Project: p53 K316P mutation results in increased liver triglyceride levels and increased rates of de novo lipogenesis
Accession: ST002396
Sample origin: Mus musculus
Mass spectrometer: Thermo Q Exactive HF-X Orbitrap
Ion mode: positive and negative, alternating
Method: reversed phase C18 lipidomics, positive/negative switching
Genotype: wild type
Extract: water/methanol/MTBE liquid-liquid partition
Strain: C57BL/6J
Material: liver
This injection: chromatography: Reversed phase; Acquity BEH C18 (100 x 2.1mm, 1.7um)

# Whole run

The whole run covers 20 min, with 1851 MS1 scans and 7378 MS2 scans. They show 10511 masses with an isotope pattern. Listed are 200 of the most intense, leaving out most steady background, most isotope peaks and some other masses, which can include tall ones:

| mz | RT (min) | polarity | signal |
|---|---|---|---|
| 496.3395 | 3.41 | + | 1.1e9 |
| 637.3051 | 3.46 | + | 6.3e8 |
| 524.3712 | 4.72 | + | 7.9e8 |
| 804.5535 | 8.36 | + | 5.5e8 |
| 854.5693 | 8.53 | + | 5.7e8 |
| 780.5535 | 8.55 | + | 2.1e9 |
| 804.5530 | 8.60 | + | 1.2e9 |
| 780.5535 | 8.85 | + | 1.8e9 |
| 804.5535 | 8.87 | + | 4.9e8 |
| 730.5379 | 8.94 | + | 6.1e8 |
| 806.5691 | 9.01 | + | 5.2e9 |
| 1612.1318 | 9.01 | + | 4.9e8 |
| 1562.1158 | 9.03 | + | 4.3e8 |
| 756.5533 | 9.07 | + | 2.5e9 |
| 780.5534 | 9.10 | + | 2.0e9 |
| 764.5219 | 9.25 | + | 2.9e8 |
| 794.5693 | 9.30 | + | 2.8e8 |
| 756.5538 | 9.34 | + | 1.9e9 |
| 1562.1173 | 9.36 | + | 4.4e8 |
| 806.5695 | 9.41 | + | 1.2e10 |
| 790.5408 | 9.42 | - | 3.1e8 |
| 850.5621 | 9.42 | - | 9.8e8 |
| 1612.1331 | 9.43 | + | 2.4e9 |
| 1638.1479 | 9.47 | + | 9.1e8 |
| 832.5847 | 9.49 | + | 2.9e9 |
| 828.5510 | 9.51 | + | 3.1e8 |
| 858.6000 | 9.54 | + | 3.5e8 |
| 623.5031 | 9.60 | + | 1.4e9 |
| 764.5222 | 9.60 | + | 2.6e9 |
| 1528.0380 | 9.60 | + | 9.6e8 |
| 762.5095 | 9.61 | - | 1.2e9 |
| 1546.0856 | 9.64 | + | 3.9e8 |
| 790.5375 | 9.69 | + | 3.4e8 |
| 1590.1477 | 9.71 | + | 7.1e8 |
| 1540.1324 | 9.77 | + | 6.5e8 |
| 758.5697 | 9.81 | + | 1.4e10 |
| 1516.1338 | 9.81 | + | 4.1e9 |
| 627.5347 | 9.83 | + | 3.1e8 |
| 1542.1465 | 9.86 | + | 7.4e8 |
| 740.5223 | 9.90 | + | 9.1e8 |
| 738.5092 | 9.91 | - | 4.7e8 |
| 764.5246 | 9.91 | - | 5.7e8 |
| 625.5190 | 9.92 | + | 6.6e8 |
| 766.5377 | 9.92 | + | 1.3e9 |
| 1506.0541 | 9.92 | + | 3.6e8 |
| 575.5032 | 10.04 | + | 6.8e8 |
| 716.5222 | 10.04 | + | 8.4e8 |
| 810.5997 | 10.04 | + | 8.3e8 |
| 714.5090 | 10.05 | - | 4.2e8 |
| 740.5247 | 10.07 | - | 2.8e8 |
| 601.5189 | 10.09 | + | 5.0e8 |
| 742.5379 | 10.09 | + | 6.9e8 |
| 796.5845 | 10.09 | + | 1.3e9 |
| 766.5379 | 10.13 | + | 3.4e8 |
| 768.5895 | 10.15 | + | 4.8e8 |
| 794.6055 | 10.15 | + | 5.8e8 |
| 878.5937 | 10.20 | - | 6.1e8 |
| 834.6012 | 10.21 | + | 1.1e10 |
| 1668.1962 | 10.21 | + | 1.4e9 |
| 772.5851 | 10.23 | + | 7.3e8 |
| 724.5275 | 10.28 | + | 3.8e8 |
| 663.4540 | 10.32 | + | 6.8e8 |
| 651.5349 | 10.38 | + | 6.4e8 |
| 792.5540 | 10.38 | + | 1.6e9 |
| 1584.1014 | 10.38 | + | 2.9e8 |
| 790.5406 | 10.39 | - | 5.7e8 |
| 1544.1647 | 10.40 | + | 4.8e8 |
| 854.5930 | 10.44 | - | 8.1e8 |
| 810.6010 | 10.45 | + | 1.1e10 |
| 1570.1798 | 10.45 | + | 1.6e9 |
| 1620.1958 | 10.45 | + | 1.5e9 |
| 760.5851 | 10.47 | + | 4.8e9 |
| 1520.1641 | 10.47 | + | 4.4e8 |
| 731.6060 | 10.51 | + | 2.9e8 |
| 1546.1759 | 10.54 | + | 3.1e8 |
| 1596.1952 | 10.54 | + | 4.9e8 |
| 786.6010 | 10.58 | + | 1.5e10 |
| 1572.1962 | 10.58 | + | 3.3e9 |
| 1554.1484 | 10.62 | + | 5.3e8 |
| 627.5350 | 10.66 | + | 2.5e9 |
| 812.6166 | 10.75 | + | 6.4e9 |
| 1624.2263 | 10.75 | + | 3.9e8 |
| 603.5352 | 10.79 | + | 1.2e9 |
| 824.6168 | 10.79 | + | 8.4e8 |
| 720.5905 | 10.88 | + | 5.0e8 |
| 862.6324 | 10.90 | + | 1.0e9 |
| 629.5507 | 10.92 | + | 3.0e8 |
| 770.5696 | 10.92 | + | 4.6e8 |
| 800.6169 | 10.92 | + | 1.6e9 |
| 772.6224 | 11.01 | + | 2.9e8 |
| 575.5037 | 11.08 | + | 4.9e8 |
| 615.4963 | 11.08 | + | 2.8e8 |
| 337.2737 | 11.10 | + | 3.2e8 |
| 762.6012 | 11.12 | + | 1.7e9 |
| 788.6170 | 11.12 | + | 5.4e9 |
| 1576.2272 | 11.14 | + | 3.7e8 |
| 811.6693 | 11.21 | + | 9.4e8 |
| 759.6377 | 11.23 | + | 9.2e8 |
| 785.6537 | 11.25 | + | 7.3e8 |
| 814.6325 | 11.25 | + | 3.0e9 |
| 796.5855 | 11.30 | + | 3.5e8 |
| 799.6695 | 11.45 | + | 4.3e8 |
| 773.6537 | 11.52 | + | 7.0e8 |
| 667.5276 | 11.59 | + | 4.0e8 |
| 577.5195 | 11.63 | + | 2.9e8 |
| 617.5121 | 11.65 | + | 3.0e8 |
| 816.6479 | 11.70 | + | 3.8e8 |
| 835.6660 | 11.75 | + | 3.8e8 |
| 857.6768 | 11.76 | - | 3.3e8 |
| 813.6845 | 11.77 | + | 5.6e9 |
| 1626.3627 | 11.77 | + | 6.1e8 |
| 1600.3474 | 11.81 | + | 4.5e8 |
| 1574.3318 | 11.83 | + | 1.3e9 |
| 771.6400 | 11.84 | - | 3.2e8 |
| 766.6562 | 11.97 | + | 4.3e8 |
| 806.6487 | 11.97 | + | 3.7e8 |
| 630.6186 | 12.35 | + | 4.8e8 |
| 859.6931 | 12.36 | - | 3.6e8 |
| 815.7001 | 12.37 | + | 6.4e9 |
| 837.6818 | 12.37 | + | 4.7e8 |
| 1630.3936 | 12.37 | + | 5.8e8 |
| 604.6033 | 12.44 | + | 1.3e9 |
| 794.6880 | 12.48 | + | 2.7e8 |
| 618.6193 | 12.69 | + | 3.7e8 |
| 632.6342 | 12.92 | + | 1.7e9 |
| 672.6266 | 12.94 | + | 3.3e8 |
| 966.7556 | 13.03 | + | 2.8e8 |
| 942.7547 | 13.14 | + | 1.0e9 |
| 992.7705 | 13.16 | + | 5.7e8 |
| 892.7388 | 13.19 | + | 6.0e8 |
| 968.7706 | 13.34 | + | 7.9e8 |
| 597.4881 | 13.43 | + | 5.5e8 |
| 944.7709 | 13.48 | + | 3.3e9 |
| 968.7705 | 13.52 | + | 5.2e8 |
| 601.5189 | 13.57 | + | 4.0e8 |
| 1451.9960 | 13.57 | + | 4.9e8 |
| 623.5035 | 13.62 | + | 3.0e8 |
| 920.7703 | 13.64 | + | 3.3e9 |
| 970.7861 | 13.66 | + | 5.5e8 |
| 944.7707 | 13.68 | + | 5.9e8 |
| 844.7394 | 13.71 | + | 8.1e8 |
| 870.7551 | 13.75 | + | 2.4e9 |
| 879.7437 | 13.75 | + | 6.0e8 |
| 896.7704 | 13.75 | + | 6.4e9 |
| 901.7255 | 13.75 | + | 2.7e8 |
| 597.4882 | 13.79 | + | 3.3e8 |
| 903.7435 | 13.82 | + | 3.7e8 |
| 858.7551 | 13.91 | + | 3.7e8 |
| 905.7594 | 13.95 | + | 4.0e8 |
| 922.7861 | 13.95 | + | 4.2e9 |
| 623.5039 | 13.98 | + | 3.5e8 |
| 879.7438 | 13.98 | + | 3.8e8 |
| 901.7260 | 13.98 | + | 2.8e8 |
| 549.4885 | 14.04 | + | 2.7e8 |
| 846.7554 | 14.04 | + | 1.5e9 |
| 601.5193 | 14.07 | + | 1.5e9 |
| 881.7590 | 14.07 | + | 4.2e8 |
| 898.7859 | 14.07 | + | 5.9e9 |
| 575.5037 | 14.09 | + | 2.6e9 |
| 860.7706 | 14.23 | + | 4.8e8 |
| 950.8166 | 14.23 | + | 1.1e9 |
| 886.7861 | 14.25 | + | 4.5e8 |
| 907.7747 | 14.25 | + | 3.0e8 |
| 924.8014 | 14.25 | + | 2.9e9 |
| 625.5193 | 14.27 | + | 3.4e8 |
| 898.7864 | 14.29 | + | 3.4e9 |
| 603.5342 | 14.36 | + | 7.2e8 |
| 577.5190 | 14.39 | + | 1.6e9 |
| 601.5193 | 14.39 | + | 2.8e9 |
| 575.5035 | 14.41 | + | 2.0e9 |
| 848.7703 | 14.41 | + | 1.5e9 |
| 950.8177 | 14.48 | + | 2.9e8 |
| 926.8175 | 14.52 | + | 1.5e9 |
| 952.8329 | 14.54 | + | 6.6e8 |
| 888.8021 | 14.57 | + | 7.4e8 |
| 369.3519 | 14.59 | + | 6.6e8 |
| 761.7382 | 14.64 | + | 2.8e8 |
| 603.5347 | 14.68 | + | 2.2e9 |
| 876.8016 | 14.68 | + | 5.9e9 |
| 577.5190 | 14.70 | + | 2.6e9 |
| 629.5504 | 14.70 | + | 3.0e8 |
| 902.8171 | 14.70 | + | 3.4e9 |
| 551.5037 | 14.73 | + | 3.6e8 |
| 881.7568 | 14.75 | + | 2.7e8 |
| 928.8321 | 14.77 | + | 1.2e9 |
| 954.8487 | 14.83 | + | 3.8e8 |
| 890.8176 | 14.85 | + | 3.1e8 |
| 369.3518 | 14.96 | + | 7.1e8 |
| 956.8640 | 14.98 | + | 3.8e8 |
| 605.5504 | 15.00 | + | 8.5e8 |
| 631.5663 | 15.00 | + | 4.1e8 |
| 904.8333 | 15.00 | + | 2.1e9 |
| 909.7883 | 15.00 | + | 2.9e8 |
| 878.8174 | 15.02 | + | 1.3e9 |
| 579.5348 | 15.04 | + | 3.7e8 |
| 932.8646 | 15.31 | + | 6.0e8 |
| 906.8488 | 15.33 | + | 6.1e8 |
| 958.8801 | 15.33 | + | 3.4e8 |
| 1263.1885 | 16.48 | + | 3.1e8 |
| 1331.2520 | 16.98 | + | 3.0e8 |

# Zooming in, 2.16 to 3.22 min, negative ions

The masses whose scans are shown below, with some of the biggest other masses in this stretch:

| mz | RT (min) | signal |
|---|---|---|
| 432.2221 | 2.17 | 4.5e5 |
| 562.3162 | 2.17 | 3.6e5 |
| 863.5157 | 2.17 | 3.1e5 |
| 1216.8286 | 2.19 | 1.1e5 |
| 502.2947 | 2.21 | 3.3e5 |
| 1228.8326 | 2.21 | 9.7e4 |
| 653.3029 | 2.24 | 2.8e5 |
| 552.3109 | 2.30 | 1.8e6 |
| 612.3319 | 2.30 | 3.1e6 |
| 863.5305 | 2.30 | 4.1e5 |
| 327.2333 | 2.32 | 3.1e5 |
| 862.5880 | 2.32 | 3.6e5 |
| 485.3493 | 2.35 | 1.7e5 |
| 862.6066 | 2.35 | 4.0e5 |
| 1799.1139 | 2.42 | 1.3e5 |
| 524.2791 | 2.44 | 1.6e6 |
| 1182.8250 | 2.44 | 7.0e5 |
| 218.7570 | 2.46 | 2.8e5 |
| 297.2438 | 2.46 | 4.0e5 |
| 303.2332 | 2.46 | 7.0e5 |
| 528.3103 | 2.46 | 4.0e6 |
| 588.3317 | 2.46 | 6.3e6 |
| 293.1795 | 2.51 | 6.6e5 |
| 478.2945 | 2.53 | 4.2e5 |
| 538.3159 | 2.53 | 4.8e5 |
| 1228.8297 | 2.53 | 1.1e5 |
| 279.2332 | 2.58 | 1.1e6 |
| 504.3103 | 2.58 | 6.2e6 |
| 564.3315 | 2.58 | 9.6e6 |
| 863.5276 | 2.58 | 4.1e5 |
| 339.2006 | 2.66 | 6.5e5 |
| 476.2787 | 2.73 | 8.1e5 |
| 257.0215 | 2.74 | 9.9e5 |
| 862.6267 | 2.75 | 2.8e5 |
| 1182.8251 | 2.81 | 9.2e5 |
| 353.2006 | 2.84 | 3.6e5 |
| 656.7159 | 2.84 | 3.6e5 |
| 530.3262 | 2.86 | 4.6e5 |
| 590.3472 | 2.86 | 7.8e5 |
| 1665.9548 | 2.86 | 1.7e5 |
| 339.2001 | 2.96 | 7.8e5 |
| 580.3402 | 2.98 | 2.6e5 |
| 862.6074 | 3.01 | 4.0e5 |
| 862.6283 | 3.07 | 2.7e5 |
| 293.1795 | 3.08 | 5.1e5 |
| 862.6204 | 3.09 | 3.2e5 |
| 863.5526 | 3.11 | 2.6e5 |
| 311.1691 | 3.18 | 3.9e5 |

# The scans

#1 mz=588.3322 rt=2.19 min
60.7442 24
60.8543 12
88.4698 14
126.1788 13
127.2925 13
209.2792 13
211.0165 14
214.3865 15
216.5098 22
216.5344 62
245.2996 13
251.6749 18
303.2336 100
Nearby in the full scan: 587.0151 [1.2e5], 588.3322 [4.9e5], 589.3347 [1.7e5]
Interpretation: Likely the lipid LPC 20:4 (C28H50NO7P, [M+HCOO]-). Some main peaks are unassigned, so the spectrum may be mixed.

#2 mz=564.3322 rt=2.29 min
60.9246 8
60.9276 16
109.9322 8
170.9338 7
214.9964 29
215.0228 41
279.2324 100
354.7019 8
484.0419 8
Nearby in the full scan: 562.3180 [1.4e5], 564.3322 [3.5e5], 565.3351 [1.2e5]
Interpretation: Tentative composition C27H51NO9P-.

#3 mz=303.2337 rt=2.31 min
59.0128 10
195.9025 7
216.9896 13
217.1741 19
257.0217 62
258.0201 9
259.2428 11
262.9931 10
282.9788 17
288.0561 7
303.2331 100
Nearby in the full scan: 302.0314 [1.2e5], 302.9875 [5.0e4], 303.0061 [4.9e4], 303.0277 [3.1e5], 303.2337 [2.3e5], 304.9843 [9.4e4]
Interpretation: Appears at about the same time as scan 1, which has this ion among its fragments, so it may be a piece formed before the scan. From this scan alone: The ion is C20H31O2-. The spectrum may be mixed.

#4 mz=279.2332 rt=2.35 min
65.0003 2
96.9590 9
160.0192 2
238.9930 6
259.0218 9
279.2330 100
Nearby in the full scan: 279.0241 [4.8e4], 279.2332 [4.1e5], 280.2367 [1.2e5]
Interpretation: Tentative composition C18H31O2-. Possibly formed in the source.

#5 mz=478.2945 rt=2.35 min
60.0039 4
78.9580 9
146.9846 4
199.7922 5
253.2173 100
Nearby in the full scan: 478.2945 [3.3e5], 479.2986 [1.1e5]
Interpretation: Tentative composition C23H45NO7P-.
Annotated peaks: 253.2173: C16H29O2-

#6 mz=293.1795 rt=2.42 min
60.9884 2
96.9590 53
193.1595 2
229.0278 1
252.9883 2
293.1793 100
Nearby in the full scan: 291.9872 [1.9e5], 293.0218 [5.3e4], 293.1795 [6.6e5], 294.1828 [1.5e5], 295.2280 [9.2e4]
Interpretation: Ion C14H29O4S-, likely [M-H]- of C14H30O4S; structure open.

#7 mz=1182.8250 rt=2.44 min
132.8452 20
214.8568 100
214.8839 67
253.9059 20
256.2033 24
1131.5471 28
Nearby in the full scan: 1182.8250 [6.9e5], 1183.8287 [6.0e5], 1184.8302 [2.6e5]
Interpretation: Tentative composition C62H108N11O11-. This ion alone may not settle the call. Some main peaks are unassigned, so the spectrum may be mixed.

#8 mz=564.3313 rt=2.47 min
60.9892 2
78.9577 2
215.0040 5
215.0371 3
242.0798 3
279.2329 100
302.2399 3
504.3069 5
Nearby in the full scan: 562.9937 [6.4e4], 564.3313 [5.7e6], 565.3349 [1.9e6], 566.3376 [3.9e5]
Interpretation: Ion C27H51NO9P-, likely [M+HCOO]- of C26H50NO7P; structure open. Class: Glycerophospholipids.
Annotated peaks: 279.2329: C18H31O2-

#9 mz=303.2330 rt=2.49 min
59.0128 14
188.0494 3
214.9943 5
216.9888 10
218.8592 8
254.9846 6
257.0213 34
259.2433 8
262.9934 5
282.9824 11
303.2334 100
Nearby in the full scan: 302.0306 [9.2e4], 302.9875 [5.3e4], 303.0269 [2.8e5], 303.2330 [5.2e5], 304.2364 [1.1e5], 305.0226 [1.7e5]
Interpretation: This mass peaks at the same time as that of scan 1, which has this ion among its fragments, so it may be a piece broken off in the ion source. Without that clue: The ion is C20H31O2-.

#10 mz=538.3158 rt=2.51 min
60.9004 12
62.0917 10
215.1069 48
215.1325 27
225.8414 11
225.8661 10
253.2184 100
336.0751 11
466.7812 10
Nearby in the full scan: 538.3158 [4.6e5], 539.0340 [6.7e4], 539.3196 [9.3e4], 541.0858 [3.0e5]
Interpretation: A weak lead: LPC 16:1, C24H48NO7P, [M+HCOO]-.
Annotated peaks: 215.1069: C7H20O5P-; 215.1325: C14H17NO-•; 253.2184: C16H29O2-

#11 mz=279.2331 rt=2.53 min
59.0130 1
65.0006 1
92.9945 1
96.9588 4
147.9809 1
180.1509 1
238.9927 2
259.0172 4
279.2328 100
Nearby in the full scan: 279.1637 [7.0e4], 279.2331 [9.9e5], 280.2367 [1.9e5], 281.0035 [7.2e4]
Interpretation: Comes out with scan 8, whose fragments include this mass, so it may be a piece formed before the scan. Without that clue: Tentative composition C18H31O2-.

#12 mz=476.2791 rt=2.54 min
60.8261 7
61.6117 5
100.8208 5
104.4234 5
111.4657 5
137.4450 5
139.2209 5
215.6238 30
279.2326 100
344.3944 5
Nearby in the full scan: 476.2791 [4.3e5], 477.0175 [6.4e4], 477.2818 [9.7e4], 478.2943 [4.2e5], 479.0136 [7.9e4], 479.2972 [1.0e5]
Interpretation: Tentative composition C23H43NO7P-. A better scan would help confirm this.

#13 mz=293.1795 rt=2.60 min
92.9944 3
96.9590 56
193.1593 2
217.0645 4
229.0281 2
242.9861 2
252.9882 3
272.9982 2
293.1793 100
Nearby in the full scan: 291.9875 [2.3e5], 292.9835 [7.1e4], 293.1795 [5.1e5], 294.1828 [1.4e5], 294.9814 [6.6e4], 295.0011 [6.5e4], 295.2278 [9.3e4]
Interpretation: Ion C14H29O4S-, likely [M-H]- of C14H30O4S; structure open.

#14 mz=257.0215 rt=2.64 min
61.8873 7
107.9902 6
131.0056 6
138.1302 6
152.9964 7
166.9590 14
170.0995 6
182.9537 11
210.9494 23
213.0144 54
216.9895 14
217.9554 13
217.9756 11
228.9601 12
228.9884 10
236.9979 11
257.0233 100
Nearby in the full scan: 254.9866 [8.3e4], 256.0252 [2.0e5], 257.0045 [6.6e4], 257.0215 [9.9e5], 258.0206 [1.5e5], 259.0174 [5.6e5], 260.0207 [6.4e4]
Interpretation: Probably not a sample metabolite as such: nickel adduct ion, NiC6H16N2O3Cl-.

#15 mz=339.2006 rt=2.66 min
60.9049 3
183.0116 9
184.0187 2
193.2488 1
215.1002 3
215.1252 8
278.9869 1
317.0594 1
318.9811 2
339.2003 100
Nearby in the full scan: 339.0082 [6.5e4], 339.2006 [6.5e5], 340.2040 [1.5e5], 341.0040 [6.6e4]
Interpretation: Tentative composition C19H31O3S-. A better scan would help confirm this.

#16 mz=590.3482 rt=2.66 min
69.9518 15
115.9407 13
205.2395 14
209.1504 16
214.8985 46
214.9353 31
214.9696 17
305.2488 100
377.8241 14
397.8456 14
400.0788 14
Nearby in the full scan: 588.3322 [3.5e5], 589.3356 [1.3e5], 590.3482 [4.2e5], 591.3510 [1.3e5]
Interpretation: Tentative composition C29H53NO9P-. A better scan would help confirm this. Some main peaks are unassigned, so the spectrum may be mixed.

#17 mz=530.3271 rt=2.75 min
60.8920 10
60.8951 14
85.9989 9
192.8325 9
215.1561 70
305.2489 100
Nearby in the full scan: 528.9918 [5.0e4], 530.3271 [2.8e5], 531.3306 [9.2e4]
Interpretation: Tentative composition C27H49NO7P-. This ion alone may not settle the call.
Annotated peaks: 305.2489: C20H33O2-

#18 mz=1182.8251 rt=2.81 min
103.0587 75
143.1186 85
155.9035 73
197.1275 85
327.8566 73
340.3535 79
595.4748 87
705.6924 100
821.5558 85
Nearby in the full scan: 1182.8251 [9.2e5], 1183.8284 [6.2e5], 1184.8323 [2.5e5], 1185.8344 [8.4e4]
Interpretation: Tentative composition C62H108N11O11-. This ion alone may not settle the call. Some main peaks are unassigned, so the spectrum may be mixed.

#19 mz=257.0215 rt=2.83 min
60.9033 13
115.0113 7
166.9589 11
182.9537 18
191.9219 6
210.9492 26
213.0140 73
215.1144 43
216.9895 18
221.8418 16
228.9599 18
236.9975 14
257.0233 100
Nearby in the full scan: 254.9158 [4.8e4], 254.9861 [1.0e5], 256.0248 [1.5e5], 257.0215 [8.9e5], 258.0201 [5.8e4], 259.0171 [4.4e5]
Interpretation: Probably not a sample metabolite as such: nickel adduct ion, NiC6H16N2O3Cl-.

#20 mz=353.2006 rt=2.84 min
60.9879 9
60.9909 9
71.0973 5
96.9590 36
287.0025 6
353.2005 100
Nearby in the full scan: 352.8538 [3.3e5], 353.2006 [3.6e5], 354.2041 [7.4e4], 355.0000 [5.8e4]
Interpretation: The ion is C16H33O6S-. This ion alone may not settle the call.

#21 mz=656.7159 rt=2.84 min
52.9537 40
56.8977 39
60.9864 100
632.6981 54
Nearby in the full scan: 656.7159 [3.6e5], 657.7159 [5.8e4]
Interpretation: Likely inorganic or metal-containing ion.

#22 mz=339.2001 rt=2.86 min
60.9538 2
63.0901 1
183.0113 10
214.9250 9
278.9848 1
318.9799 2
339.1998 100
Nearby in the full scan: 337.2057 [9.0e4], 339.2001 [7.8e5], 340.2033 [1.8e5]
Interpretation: Tentative composition C19H31O3S-. A better scan would help confirm this.

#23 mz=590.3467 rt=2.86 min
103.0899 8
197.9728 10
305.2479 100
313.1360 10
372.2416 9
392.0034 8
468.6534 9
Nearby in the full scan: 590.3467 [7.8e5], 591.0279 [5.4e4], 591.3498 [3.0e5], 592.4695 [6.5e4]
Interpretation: Tentative composition C29H53NO9P-.

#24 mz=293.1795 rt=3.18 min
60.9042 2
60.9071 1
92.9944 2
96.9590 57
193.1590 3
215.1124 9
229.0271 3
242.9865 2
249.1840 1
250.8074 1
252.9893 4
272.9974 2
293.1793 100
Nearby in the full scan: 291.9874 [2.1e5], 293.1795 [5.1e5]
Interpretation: Ion C14H29O4S-, likely [M-H]- of C14H30O4S; structure open.

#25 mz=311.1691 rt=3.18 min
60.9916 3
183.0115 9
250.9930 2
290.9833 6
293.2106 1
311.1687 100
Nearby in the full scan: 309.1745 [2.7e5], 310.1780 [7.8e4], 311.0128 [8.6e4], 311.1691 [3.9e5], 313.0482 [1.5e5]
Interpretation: The ion is C17H27O3S-. A better scan would help confirm this.

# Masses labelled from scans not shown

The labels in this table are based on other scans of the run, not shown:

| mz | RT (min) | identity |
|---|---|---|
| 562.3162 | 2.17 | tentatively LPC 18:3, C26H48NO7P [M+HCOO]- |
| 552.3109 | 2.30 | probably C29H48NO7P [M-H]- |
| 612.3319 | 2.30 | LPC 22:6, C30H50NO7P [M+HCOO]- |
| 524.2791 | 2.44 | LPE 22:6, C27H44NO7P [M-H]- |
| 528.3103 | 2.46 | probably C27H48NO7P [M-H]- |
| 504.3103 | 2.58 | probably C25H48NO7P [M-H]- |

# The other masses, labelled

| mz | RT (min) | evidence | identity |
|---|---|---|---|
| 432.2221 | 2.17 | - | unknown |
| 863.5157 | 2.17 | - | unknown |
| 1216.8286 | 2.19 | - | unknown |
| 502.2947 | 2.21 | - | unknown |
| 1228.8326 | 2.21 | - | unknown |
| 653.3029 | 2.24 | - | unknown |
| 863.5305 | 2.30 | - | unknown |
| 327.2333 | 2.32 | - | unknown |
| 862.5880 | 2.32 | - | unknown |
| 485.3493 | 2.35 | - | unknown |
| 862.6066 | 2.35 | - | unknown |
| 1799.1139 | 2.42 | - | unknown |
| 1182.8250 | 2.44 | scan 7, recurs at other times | tentatively C62H108N11O11- (the spectrum may be mixed) (perhaps background, or a peak's tail) |
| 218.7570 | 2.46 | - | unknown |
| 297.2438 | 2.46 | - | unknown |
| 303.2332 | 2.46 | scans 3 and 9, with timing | C20H31O2-, probably an in-source fragment of the molecule that gives 588.3317 (likely LPC 20:4) |
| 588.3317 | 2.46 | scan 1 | likely LPC 20:4, C28H50NO7P [M+HCOO]- (the spectrum may be mixed) |
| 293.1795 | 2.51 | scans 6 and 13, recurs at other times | probably C14H30O4S [M-H]- (perhaps background, or a peak's tail) |
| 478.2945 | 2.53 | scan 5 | tentatively C23H45NO7P- |
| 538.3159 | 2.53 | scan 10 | tentatively LPC 16:1, C24H48NO7P [M+HCOO]- |
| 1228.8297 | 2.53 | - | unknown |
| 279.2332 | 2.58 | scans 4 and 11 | tentatively C18H31O2- |
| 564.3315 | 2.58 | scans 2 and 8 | probably C26H50NO7P [M+HCOO]- |
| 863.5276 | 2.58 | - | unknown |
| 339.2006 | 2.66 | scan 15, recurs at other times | tentatively C19H31O3S- (perhaps background, or a peak's tail) |
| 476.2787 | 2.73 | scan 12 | tentatively C23H43NO7P- |
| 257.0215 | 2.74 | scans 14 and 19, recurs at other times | probably a nickel adduct ion (perhaps background, or a peak's tail) |
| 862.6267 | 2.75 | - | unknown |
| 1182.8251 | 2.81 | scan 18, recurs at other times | tentatively C62H108N11O11- (the spectrum may be mixed) (perhaps background, or a peak's tail) |
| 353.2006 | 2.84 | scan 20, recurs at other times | probably C16H33O6S- (perhaps background, or a peak's tail) |
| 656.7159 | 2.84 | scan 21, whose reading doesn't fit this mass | unknown |
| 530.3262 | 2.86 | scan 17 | tentatively C27H49NO7P- |
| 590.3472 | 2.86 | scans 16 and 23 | tentatively C29H53NO9P- (the spectrum may be mixed) |
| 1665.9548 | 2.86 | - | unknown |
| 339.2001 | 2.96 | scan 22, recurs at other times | tentatively C19H31O3S- (perhaps background, or a peak's tail) |
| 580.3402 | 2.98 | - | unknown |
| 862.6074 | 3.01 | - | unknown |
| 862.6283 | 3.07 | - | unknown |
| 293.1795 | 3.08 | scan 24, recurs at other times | probably C14H30O4S [M-H]- (perhaps background, or a peak's tail) |
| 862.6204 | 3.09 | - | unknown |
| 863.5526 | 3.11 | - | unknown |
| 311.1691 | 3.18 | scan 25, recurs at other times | probably C17H27O3S- (perhaps background, or a peak's tail) |

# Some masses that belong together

- At 2.46 min, 2 masses probably come from one molecule, likely LPC 20:4 (C28H50NO7P): 588.3317 [M+HCOO]- and 303.2332 fragment.